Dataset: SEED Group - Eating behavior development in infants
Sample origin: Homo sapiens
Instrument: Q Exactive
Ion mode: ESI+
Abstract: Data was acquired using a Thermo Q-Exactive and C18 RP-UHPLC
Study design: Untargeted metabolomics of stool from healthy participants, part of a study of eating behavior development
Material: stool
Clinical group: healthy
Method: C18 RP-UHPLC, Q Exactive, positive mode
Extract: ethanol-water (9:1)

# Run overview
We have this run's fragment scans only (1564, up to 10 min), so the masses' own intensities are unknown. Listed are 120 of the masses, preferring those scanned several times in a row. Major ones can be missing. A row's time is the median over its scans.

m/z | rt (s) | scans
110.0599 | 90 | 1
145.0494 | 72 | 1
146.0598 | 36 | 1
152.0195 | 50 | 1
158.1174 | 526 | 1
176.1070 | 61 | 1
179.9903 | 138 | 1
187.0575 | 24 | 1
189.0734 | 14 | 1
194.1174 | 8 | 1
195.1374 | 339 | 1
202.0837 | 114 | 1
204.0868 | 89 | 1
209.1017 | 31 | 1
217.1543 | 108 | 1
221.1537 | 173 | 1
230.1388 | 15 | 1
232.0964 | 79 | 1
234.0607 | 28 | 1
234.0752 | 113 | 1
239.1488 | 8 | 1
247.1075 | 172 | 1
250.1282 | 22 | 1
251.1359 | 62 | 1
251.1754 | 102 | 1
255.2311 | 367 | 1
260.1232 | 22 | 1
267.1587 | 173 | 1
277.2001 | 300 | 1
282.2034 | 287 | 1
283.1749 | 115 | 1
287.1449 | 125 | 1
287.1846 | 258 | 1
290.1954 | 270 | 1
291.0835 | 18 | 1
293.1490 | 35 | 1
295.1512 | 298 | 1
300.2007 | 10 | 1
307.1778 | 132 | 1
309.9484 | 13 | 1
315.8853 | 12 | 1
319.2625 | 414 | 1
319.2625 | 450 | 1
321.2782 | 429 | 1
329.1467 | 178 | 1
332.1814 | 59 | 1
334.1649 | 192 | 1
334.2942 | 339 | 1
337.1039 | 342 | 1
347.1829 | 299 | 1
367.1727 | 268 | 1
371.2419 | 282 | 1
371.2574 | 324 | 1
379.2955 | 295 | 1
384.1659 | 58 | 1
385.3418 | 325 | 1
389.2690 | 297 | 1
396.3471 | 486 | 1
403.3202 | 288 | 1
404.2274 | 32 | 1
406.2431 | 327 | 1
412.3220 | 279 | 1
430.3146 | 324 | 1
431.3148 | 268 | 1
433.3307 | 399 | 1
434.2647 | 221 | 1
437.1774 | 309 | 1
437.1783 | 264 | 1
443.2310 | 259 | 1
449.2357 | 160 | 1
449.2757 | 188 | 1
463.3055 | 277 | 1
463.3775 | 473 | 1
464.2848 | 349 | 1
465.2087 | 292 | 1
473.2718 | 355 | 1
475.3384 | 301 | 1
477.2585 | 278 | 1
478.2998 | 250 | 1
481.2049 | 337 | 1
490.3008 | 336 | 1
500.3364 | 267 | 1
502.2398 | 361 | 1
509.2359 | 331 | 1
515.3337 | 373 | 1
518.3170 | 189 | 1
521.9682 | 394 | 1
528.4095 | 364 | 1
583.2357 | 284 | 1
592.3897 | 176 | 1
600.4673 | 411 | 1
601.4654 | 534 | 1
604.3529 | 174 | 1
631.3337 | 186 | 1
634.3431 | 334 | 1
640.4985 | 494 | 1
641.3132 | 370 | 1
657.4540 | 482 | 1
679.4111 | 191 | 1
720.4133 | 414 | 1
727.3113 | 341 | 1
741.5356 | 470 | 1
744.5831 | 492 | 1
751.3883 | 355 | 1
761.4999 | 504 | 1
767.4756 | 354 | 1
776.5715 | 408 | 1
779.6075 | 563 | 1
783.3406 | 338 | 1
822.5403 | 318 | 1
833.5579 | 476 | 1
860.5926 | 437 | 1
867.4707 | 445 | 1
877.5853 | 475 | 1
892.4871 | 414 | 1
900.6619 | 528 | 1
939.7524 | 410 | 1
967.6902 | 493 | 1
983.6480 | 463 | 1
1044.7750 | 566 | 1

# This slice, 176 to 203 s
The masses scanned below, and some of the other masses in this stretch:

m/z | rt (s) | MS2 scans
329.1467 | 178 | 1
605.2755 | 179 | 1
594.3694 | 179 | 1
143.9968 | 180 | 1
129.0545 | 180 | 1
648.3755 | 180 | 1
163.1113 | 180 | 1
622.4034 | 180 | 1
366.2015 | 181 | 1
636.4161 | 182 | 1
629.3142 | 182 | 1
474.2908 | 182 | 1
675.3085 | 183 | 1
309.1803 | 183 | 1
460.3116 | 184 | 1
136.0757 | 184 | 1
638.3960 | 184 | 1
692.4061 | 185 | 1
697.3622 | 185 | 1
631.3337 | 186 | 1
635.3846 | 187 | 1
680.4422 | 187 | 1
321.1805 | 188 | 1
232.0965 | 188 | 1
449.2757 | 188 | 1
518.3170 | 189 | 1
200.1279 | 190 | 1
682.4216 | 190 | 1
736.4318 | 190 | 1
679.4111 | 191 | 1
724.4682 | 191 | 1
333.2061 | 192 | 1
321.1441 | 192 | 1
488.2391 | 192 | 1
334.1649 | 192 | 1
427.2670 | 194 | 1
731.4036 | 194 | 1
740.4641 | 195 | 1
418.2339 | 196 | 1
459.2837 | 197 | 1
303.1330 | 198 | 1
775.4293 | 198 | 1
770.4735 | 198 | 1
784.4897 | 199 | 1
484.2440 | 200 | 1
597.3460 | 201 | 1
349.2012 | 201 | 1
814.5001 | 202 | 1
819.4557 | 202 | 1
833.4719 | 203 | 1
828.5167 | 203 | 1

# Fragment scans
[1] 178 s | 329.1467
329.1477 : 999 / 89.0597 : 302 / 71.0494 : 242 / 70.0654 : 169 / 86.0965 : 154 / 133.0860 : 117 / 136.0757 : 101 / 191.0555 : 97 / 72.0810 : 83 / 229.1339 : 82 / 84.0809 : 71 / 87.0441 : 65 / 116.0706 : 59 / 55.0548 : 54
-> C16H22N2NaO4+; most likely C16H22N2O4 as [M+Na]+. No structure assigned. A better scan would help confirm this.
Peaks:
  55.0548 C4H7+
  70.0654 C4H8N+
  71.0494 C4H7O+
  72.0810 C4H10N+
  84.0809 C5H10N+
  86.0965 C5H12N+
  87.0441 C4H7O2+
  116.0706 C5H10NO2+
  136.0757 C8H10NO+
  191.0555 C8H10NNaO3+•
  229.1339 C14H17N2O+
  329.1477 precursor

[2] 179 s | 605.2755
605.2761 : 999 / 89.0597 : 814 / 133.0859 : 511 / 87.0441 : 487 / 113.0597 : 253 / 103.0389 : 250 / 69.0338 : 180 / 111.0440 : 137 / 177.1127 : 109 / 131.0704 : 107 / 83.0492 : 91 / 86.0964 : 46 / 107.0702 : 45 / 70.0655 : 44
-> Candidate ion formulas, none certain: C23H45N2O16+ 0.62; C35H41O9+ 0.16. Assuming C23H45N2O16+: peaks explained: 177.1127 C8H17O4+, 131.0704 C6H11O3+, 113.0597 C6H9O2+, 111.0440 C6H7O2+, 107.0702 C4H11O3+, 103.0389 C4H7O3+, 89.0597 C4H9O2+, 87.0441 C4H7O2+, 86.0964 C5H12N+, 83.0492 C5H7O+, 70.0655 C4H8N+, 69.0338 C4H5O+.

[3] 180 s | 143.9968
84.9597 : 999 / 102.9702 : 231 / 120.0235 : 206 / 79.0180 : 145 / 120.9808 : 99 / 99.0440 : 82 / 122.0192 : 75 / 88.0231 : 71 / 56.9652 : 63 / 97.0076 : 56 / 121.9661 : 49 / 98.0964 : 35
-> Reads as inorganic or metal-containing ion.

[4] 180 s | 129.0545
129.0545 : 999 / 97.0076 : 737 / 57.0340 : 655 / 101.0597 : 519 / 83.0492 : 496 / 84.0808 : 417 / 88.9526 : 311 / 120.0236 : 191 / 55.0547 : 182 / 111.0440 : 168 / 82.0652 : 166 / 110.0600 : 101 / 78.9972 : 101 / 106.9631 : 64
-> Mass differences fit H2O to 111.0440, CO to 101.0597, CH2O2 to 83.0492, C2H2O3 to 55.0547. Low-mass fragments fit 101.0597 C5H9O2+, 83.0492 C5H7O+, 57.0340 C3H5O+, 55.0547 C4H7+.

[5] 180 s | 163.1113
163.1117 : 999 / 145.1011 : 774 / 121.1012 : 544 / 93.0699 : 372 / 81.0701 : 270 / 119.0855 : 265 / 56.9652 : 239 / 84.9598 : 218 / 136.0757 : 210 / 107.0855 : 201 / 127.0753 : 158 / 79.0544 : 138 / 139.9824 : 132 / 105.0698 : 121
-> Composition C11H15O+; not identified further.
Peaks:
  79.0544 C6H7+ loss of C5H8O
  81.0701 C6H9+ loss of C5H6O
  93.0699 C7H9+ loss of C4H6O
  105.0698 C8H9+ loss of C3H6O
  107.0855 C8H11+ loss of C3H4O
  119.0855 C9H11+ loss of C2H4O
  121.1012 C9H13+ loss of C2H2O
  145.1011 C11H13+ loss of H2O
  163.1117 precursor

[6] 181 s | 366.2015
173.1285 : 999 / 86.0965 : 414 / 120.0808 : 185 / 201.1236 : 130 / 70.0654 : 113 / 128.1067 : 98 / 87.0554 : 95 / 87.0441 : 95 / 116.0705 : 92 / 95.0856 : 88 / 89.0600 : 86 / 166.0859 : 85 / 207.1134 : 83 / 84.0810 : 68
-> C18H28N3O5+; most likely C18H27N3O5 as [M+H]+. No structure assigned. Class: Polypeptides.
Chance of each structure for C18H27N3O5 [M+H]+:
  23% Ser-Ile-Phe, CCC(C)C(NC(=O)C(N)CO)C(=O)NC(Cc1ccccc1)C(=O)O
  13% Ser-Leu-Phe, CC(C)CC(NC(=O)C(N)CO)C(=O)NC(Cc1ccccc1)C(=O)O
  64% none of these
Peaks:
  70.0654 C4H8N+
  84.0810 C5H10N+
  86.0965 C5H12N+
  87.0441 C4H7O2+
  87.0554 C3H7N2O+
  95.0856 C7H11+
  116.0705 C5H10NO2+
  120.0808 C8H10N+
  128.1067 C7H14NO+
  166.0859 C9H12NO2+
  173.1285 C8H17N2O2+
  201.1236 C9H17N2O3+
  207.1134 C11H15N2O2+

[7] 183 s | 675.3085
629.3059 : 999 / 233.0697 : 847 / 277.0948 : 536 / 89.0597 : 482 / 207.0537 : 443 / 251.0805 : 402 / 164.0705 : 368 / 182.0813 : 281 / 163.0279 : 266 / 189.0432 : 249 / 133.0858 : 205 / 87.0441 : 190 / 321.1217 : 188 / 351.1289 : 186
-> Mass differences fit CH2O2 to 629.3059. Low-mass fragments fit 89.0597 C4H9O2+, 87.0441 C4H7O2+. Often a marker: 89.0597 (polyethylene glycol unit); isomers are possible.

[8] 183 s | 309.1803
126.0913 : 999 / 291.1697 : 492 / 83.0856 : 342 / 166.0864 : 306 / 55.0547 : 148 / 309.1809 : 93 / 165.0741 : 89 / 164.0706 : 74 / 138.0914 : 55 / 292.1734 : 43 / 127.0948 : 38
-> C16H25N2O4+; most likely C16H24N2O4 as [M+H]+. No structure assigned. Class: Carboxylic acids and derivatives. A better scan would help confirm this.
Chance of each structure for C16H24N2O4 [M+H]+:
  17% COC(=O)C(CC(C)C)NC(=O)C(N)Cc1ccc(O)cc1 (in silico)
  83% none of these
Peaks:
  55.0547 C4H7+
  83.0856 C6H11+
  126.0913 C7H12NO+
  138.0914 C8H12NO+
  164.0706 C9H10NO2+
  166.0864 C9H12NO2+
  291.1697 C16H23N2O3+ loss of H2O
  309.1809 precursor

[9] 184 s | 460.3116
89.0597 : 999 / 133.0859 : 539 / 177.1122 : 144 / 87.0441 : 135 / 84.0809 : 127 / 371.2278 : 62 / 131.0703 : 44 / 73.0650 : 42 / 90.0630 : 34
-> C20H46NO10+; most likely C20H42O10 as [M+NH4]+. No structure assigned. Class: Organooxygen compounds.
Chance of each structure for C20H42O10 [M+NH4]+:
  48% OCCOCCOCCOCCOCCCCOCCOCCOCCOCCO
  8% PEG-10EO, CCOCCOCCOCCOCCOCCOCCOCCOCCOCCO
  44% none of these
Peaks:
  73.0650 C4H9O+
  87.0441 C4H7O2+
  89.0597 C4H9O2+
  131.0703 C6H11O3+
  177.1122 C8H17O4+
  371.2278 C16H35O9+ loss of C4H11NO

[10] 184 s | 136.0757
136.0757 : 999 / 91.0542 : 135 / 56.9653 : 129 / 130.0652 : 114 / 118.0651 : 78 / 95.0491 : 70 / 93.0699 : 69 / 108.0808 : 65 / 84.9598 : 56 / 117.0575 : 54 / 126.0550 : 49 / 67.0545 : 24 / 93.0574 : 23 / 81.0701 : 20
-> Tentative composition C8H10NO+.
Peaks:
  67.0545 C5H7+ loss of C3H3NO
  81.0701 C6H9+ loss of C2HNO
  91.0542 C7H7+ loss of CH3NO
  93.0699 C7H9+ loss of HNCO
  95.0491 C6H7O+ loss of C2H3N
  108.0808 C7H10N+ loss of CO
  117.0575 C8H7N+•
  118.0651 C8H8N+ loss of H2O
  136.0757 precursor

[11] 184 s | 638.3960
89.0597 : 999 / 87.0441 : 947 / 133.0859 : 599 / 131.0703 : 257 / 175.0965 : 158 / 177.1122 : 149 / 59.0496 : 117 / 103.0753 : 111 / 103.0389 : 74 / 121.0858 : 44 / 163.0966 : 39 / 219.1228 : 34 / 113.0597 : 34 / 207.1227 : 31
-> C27H60NO15+; most likely C27H56O15 as [M+NH4]+. No structure assigned.
Peaks:
  59.0496 C3H7O+
  87.0441 C4H7O2+
  89.0597 C4H9O2+
  103.0389 C4H7O3+
  103.0753 C5H11O2+
  121.0858 C5H13O3+
  131.0703 C6H11O3+
  175.0965 C8H15O4+
  177.1122 C8H17O4+

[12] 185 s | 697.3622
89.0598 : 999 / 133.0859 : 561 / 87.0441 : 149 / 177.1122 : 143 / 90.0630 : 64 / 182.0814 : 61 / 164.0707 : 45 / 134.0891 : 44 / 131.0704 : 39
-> Tentative composition C32H57O16+. A better scan would help confirm this.
Peaks:
  87.0441 C4H7O2+
  89.0598 C4H9O2+
  177.1122 C8H17O4+

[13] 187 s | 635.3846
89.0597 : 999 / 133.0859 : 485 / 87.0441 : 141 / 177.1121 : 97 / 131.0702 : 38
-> [M+H]+ of C28H58O15, probably HO-PEG14-OH, OCCOCCOCCOCCOCCOCCOCCOCCOCCOCCOCCOCCOCCOCCO.
Chance of each structure for C28H58O15 [M+H]+:
  83% HO-PEG14-OH, OCCOCCOCCOCCOCCOCCOCCOCCOCCOCCOCCOCCOCCOCCO
  17% none of these
Peaks:
  87.0441 C4H7O2+
  89.0597 C4H9O2+ (*CCOCCO)
  177.1121 C8H17O4+ (*CCOCCOCCOCCO)

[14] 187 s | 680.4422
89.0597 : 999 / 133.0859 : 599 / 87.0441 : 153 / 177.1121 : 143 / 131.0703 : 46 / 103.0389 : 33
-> C30H66NO15+; most likely C30H62O15 as [M+NH4]+. No structure assigned. Class: Organooxygen compounds.
Chance of each structure for C30H62O15 [M+NH4]+:
  43% CCOCCOCCOCCOCCOCCOCCOCCOCCOCCOCCOCCOCCOCCOCCO
  17% OCCOCCOCCOCCOCCOCCOCCCCOCCOCCOCCOCCOCCOCCOCCO
  40% none of these
Peaks:
  87.0441 C4H7O2+
  89.0597 C4H9O2+
  131.0703 C6H11O3+
  177.1121 C8H17O4+

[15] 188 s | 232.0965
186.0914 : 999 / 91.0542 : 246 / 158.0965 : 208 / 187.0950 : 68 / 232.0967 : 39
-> C13H14NO3+; most likely C13H13NO3 as [M+H]+. No structure assigned.
Peaks:
  91.0542 C7H7+
  158.0965 C11H12N+ loss of C2H2O3
  186.0914 C12H12NO+ loss of CH2O2
  232.0967 precursor

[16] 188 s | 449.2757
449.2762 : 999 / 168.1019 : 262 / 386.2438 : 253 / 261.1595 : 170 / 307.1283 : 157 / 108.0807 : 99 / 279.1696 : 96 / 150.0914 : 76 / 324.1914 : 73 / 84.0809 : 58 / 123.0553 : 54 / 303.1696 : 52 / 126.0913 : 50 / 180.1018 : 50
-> Tentative composition C23H37N4O5+. The call may need more than this one scan.
Chance of each structure for C23H36N4O5 [M+H]+:
  12% CC(C)CC(N)C(=O)NC(CC(C)C)C(=O)NCC(=O)NC(Cc1ccccc1)C(=O)O
  88% none of these
Peaks:
  84.0809 C5H10N+
  108.0807 C7H10N+
  123.0553 C6H7N2O+
  126.0913 C7H12NO+
  150.0914 C9H12NO+
  168.1019 C9H14NO2+
  180.1018 C10H14NO2+
  261.1595 C15H21N2O2+
  279.1696 C15H23N2O3+
  303.1696 C17H23N2O3+
  307.1283 C15H19N2O5+
  324.1914 C16H26N3O4+
  386.2438 C22H32N3O3+ loss of CH5NO2
  449.2762 precursor

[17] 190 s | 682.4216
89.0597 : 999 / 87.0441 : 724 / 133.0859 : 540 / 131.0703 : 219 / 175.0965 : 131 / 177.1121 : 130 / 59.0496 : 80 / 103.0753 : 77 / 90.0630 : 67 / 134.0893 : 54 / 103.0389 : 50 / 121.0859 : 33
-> C29H64NO16+; most likely C29H60O16 as [M+NH4]+. No structure assigned.
Peaks:
  59.0496 C3H7O+
  87.0441 C4H7O2+
  89.0597 C4H9O2+
  103.0389 C4H7O3+
  103.0753 C5H11O2+
  131.0703 C6H11O3+
  175.0965 C8H15O4+
  177.1121 C8H17O4+

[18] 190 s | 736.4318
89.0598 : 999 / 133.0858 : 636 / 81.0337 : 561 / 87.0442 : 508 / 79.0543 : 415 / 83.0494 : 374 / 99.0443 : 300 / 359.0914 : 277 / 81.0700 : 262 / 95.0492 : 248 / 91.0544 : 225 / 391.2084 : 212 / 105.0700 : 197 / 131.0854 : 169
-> C32H66NO17+; most likely C32H62O17 as [M+NH4]+. No structure assigned. A better scan would help confirm this.
Peaks:
  79.0543 C6H7+
  81.0337 C5H5O+
  81.0700 C6H9+
  83.0494 C5H7O+
  87.0442 C4H7O2+
  89.0598 C4H9O2+
  91.0544 C7H7+
  95.0492 C6H7O+
  99.0443 C5H7O2+
  105.0700 C8H9+
  131.0854 C10H11+

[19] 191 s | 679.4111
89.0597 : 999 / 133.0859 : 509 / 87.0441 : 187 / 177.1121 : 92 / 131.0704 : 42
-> [M+H]+ of C30H62O16, probably HO-PEG15-OH, OCCOCCOCCOCCOCCOCCOCCOCCOCCOCCOCCOCCOCCOCCOCCO. Class: Organooxygen compounds.
Chance of each structure for C30H62O16 [M+H]+:
  86% HO-PEG15-OH, OCCOCCOCCOCCOCCOCCOCCOCCOCCOCCOCCOCCOCCOCCOCCO
  14% none of these
Peaks:
  87.0441 C4H7O2+
  89.0597 C4H9O2+ (*CCOCCO)
  131.0704 C6H11O3+
  177.1121 C8H17O4+ (*CCOCCOCCOCCO)

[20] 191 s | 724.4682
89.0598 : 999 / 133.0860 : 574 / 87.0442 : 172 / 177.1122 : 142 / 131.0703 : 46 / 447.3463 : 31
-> Tentative composition C32H70NO16+.
Chance of each structure for C32H66O16 [M+NH4]+:
  11% OCCOCCOCCOCCOCCOCCOCCOCCCCOCCOCCOCCOCCOCCOCCOCCO (in silico)
  4% CCOCCOCCOCCOCCOCCOCCOCCOCCOCCOCCOCCOCCOCCOCCOCCO
  85% none of these
Peaks:
  87.0442 C4H7O2+
  89.0598 C4H9O2+
  131.0703 C6H11O3+
  177.1122 C8H17O4+

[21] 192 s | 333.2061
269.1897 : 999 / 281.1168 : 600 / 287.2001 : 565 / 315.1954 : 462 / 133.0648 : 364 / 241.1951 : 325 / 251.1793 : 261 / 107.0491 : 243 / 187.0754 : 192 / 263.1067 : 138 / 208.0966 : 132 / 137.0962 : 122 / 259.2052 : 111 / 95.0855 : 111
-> C20H29O4+; most likely C20H28O4 as [M+H]+. No structure assigned.
Peaks:
  95.0855 C7H11+
  107.0491 C7H7O+
  133.0648 C9H9O+
  137.0962 C9H13O+
  187.0754 C12H11O2+
  241.1951 C18H25+ loss of C2H4O4
  251.1793 C19H23+
  259.2052 C18H27O+ loss of C2H2O3
  269.1897 C19H25O+ loss of CH2O2 + H2O
  287.2001 C19H27O2+ loss of CH2O2
  315.1954 C20H27O3+ loss of H2O

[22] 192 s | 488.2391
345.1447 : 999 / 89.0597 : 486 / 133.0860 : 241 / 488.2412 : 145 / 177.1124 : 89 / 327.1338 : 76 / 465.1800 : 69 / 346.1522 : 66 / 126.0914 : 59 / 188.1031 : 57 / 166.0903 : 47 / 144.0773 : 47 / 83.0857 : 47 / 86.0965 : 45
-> Candidate ion formulas, none certain: C25H34N3O7+ 0.09. Low-mass fragments fit 126.0914 C7H12NO+, 89.0597 C4H9O2+. Often a marker: 89.0597 (polyethylene glycol unit); isomers are possible.

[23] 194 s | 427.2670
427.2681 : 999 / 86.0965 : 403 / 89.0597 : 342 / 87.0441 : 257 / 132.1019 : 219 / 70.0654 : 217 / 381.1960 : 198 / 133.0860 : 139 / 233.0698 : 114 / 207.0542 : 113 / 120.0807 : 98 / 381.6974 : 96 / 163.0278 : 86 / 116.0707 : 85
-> Low-mass fragments fit 132.1019 C6H14NO2+, 120.0807 C8H10N+, 116.0707 C5H10NO2+, 89.0597 C4H9O2+, 87.0441 C4H7O2+, 86.0965 C5H12N+, 70.0654 C4H8N+. Often a marker: 120.0807 (phenylalanine immonium), 89.0597 (polyethylene glycol unit), 86.0965 (leucine or isoleucine immonium); isomers are possible.

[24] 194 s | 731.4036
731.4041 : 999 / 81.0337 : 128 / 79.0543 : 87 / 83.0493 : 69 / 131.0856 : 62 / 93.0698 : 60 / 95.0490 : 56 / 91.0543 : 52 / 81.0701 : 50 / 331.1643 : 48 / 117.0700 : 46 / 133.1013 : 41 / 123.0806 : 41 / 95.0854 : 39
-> Low-mass fragments fit 131.0856 C10H11+, 123.0806 C8H11O+, 117.0700 C9H9+, 95.0854 C7H11+, 93.0698 C7H9+, 91.0543 C7H7+, 83.0493 C5H7O+, 81.0701 C6H9+, 81.0337 C5H5O+, 79.0543 C6H7+. Often a marker: 91.0543 (benzyl or tropylium); isomers are possible.

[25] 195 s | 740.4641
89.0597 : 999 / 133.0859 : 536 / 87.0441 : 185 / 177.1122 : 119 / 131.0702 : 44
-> [M+NH4]+ of C32H66O17, probably HO-PEG16-OH, OCCOCCOCCOCCOCCOCCOCCOCCOCCOCCOCCOCCOCCOCCOCCOCCO. Class: Organooxygen compounds.
Chance of each structure for C32H66O17 [M+NH4]+:
  84% HO-PEG16-OH, OCCOCCOCCOCCOCCOCCOCCOCCOCCOCCOCCOCCOCCOCCOCCOCCO
  16% none of these
Peaks:
  87.0441 C4H7O2+
  89.0597 C4H9O2+ (*CCOCCO)
  131.0702 C6H11O3+
  177.1122 C8H17O4+ (*CCOCCOCCOCCO)

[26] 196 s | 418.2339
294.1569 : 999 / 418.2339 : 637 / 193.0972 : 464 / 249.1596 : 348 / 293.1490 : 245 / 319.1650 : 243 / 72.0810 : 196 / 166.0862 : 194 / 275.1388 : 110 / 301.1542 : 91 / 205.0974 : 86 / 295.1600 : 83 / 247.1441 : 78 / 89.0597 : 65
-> Tentative composition C22H32N3O5+. A better scan would help confirm this.
Peaks:
  72.0810 C4H10N+
  166.0862 C9H12NO2+
  193.0972 C10H13N2O2+
  205.0974 C11H13N2O2+
  247.1441 C14H19N2O2+
  249.1596 C14H21N2O2+
  275.1388 C15H19N2O3+
  293.1490 C15H21N2O4+
  294.1569 C15H22N2O4+•
  301.1542 C17H21N2O3+
  319.1650 C17H23N2O4+ loss of C5H9NO
  418.2339 precursor

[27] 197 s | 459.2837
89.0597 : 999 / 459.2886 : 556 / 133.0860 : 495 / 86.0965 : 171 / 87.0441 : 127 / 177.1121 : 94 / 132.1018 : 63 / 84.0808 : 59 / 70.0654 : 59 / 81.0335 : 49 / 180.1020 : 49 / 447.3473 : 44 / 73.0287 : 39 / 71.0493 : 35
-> Low-mass fragments fit 89.0597 C4H9O2+, 87.0441 C4H7O2+, 86.0965 C5H12N+, 84.0808 C5H10N+, 70.0654 C4H8N+. Often a marker: 89.0597 (polyethylene glycol unit), 86.0965 (leucine or isoleucine immonium); isomers are possible.

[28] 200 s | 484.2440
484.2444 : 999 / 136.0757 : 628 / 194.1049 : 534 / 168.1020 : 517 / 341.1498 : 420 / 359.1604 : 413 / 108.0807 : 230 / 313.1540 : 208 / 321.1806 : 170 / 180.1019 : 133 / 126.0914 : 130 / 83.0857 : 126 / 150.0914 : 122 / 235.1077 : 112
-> Composition C26H34N3O6+; not identified further.
Peaks:
  83.0857 C6H11+
  108.0807 C7H10N+
  126.0914 C7H12NO+
  136.0757 C8H10NO+
  150.0914 C9H12NO+
  168.1020 C9H14NO2+
  180.1019 C10H14NO2+
  194.1049 C10H14N2O2+•
  235.1077 C12H15N2O3+
  313.1540 C18H21N2O3+
  321.1806 C17H25N2O4+
  341.1498 C19H21N2O4+
  359.1604 C19H23N2O5+
  484.2444 precursor

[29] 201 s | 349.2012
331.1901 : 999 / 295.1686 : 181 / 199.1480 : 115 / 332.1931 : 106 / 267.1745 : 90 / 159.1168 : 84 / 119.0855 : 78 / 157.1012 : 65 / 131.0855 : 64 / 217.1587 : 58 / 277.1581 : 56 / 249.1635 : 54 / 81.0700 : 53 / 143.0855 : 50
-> C20H29O5+; most likely C20H28O5 as [M+H]+. No structure assigned.
Peaks:
  81.0700 C6H9+
  119.0855 C9H11+
  131.0855 C10H11+
  143.0855 C11H11+
  157.1012 C12H13+
  159.1168 C12H15+
  199.1480 C15H19+
  217.1587 C15H21O+
  249.1635 C19H21+
  267.1745 C19H23O+
  277.1581 C20H21O+
  295.1686 C20H23O2+ loss of 3 H2O
  331.1901 C20H27O4+ loss of H2O

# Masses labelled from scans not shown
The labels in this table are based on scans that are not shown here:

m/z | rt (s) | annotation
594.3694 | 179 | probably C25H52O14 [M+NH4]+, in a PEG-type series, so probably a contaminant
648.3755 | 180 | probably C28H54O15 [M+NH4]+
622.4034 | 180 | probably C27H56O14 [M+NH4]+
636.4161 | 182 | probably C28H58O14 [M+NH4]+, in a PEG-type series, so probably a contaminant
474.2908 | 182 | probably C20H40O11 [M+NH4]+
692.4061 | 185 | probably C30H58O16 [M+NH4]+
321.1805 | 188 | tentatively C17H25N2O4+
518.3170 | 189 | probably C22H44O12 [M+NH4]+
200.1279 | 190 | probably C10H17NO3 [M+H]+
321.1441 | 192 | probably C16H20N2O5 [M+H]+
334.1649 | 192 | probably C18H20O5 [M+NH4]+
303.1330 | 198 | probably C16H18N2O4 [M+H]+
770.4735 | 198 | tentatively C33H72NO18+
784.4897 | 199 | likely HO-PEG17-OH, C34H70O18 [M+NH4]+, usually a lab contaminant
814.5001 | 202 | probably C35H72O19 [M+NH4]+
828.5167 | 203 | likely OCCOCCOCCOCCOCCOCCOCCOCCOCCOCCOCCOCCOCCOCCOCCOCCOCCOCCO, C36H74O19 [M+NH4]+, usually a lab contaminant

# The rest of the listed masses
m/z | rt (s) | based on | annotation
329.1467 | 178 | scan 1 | probably C16H22N2O4 [M+Na]+
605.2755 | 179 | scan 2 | unlabelled
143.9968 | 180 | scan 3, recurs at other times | probably an inorganic or metal-containing ion (perhaps background, or a peak's tail)
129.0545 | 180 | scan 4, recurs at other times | unlabelled (perhaps background, or a peak's tail)
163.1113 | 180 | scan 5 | C11H15O+
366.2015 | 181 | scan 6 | probably C18H27N3O5 [M+H]+
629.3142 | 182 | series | probably an ethoxylated polymer, one of a series 44.026 Da apart in neutral mass
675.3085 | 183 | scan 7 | unlabelled
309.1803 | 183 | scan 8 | probably C16H24N2O4 [M+H]+
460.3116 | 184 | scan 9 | probably C20H42O10 [M+NH4]+
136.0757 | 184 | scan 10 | tentatively C8H10NO+
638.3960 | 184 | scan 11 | probably C27H56O15 [M+NH4]+, in a PEG-type series, so probably a contaminant
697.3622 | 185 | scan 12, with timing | tentatively C32H57O16+, though it may just be [M+Na]+ of the molecule that gives 692.4061 (C30H58O16)
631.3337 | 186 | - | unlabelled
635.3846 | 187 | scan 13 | likely HO-PEG14-OH, C28H58O15 [M+H]+, usually a lab contaminant
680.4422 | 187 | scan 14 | probably C30H62O15 [M+NH4]+, in a PEG-type series, so probably a contaminant
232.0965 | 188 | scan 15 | probably C13H13NO3 [M+H]+
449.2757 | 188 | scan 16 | tentatively C23H37N4O5+
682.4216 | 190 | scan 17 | probably C29H60O16 [M+NH4]+, in a PEG-type series, so probably a contaminant
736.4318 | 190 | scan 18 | probably C32H62O17 [M+NH4]+
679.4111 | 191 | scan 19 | likely HO-PEG15-OH, C30H62O16 [M+H]+, usually a lab contaminant
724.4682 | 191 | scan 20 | tentatively C32H70NO16+, in a PEG-type series, so probably a contaminant
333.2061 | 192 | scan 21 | probably C20H28O4 [M+H]+
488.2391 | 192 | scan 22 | unlabelled
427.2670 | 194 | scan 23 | unlabelled
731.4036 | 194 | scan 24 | unlabelled
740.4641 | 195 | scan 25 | likely HO-PEG16-OH, C32H66O17 [M+NH4]+, usually a lab contaminant
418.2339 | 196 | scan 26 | tentatively C22H32N3O5+
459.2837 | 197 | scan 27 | unlabelled
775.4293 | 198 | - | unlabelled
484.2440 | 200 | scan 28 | C26H34N3O6+
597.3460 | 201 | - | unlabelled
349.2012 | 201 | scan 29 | probably C20H28O5 [M+H]+
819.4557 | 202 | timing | probably [M+Na]+ of the molecule that gives 814.5001 (C35H72O19)
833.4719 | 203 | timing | probably [M+Na]+ of the molecule that gives 828.5167 (C36H74O19), usually a lab contaminant

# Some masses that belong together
- At 202 s, 2 masses probably come from one molecule, C35H72O19: 814.5001 [M+NH4]+ and 819.4557 [M+Na]+.
- At 203 s, 2 masses probably come from one molecule, likely OCCOCCOCCOCCOCCOCCOCCOCCOCCOCCOCCOCCOCCOCCOCCOCCOCCOCCO (C36H74O19), usually a lab contaminant: 828.5167 [M+NH4]+ and 833.4719 [M+Na]+.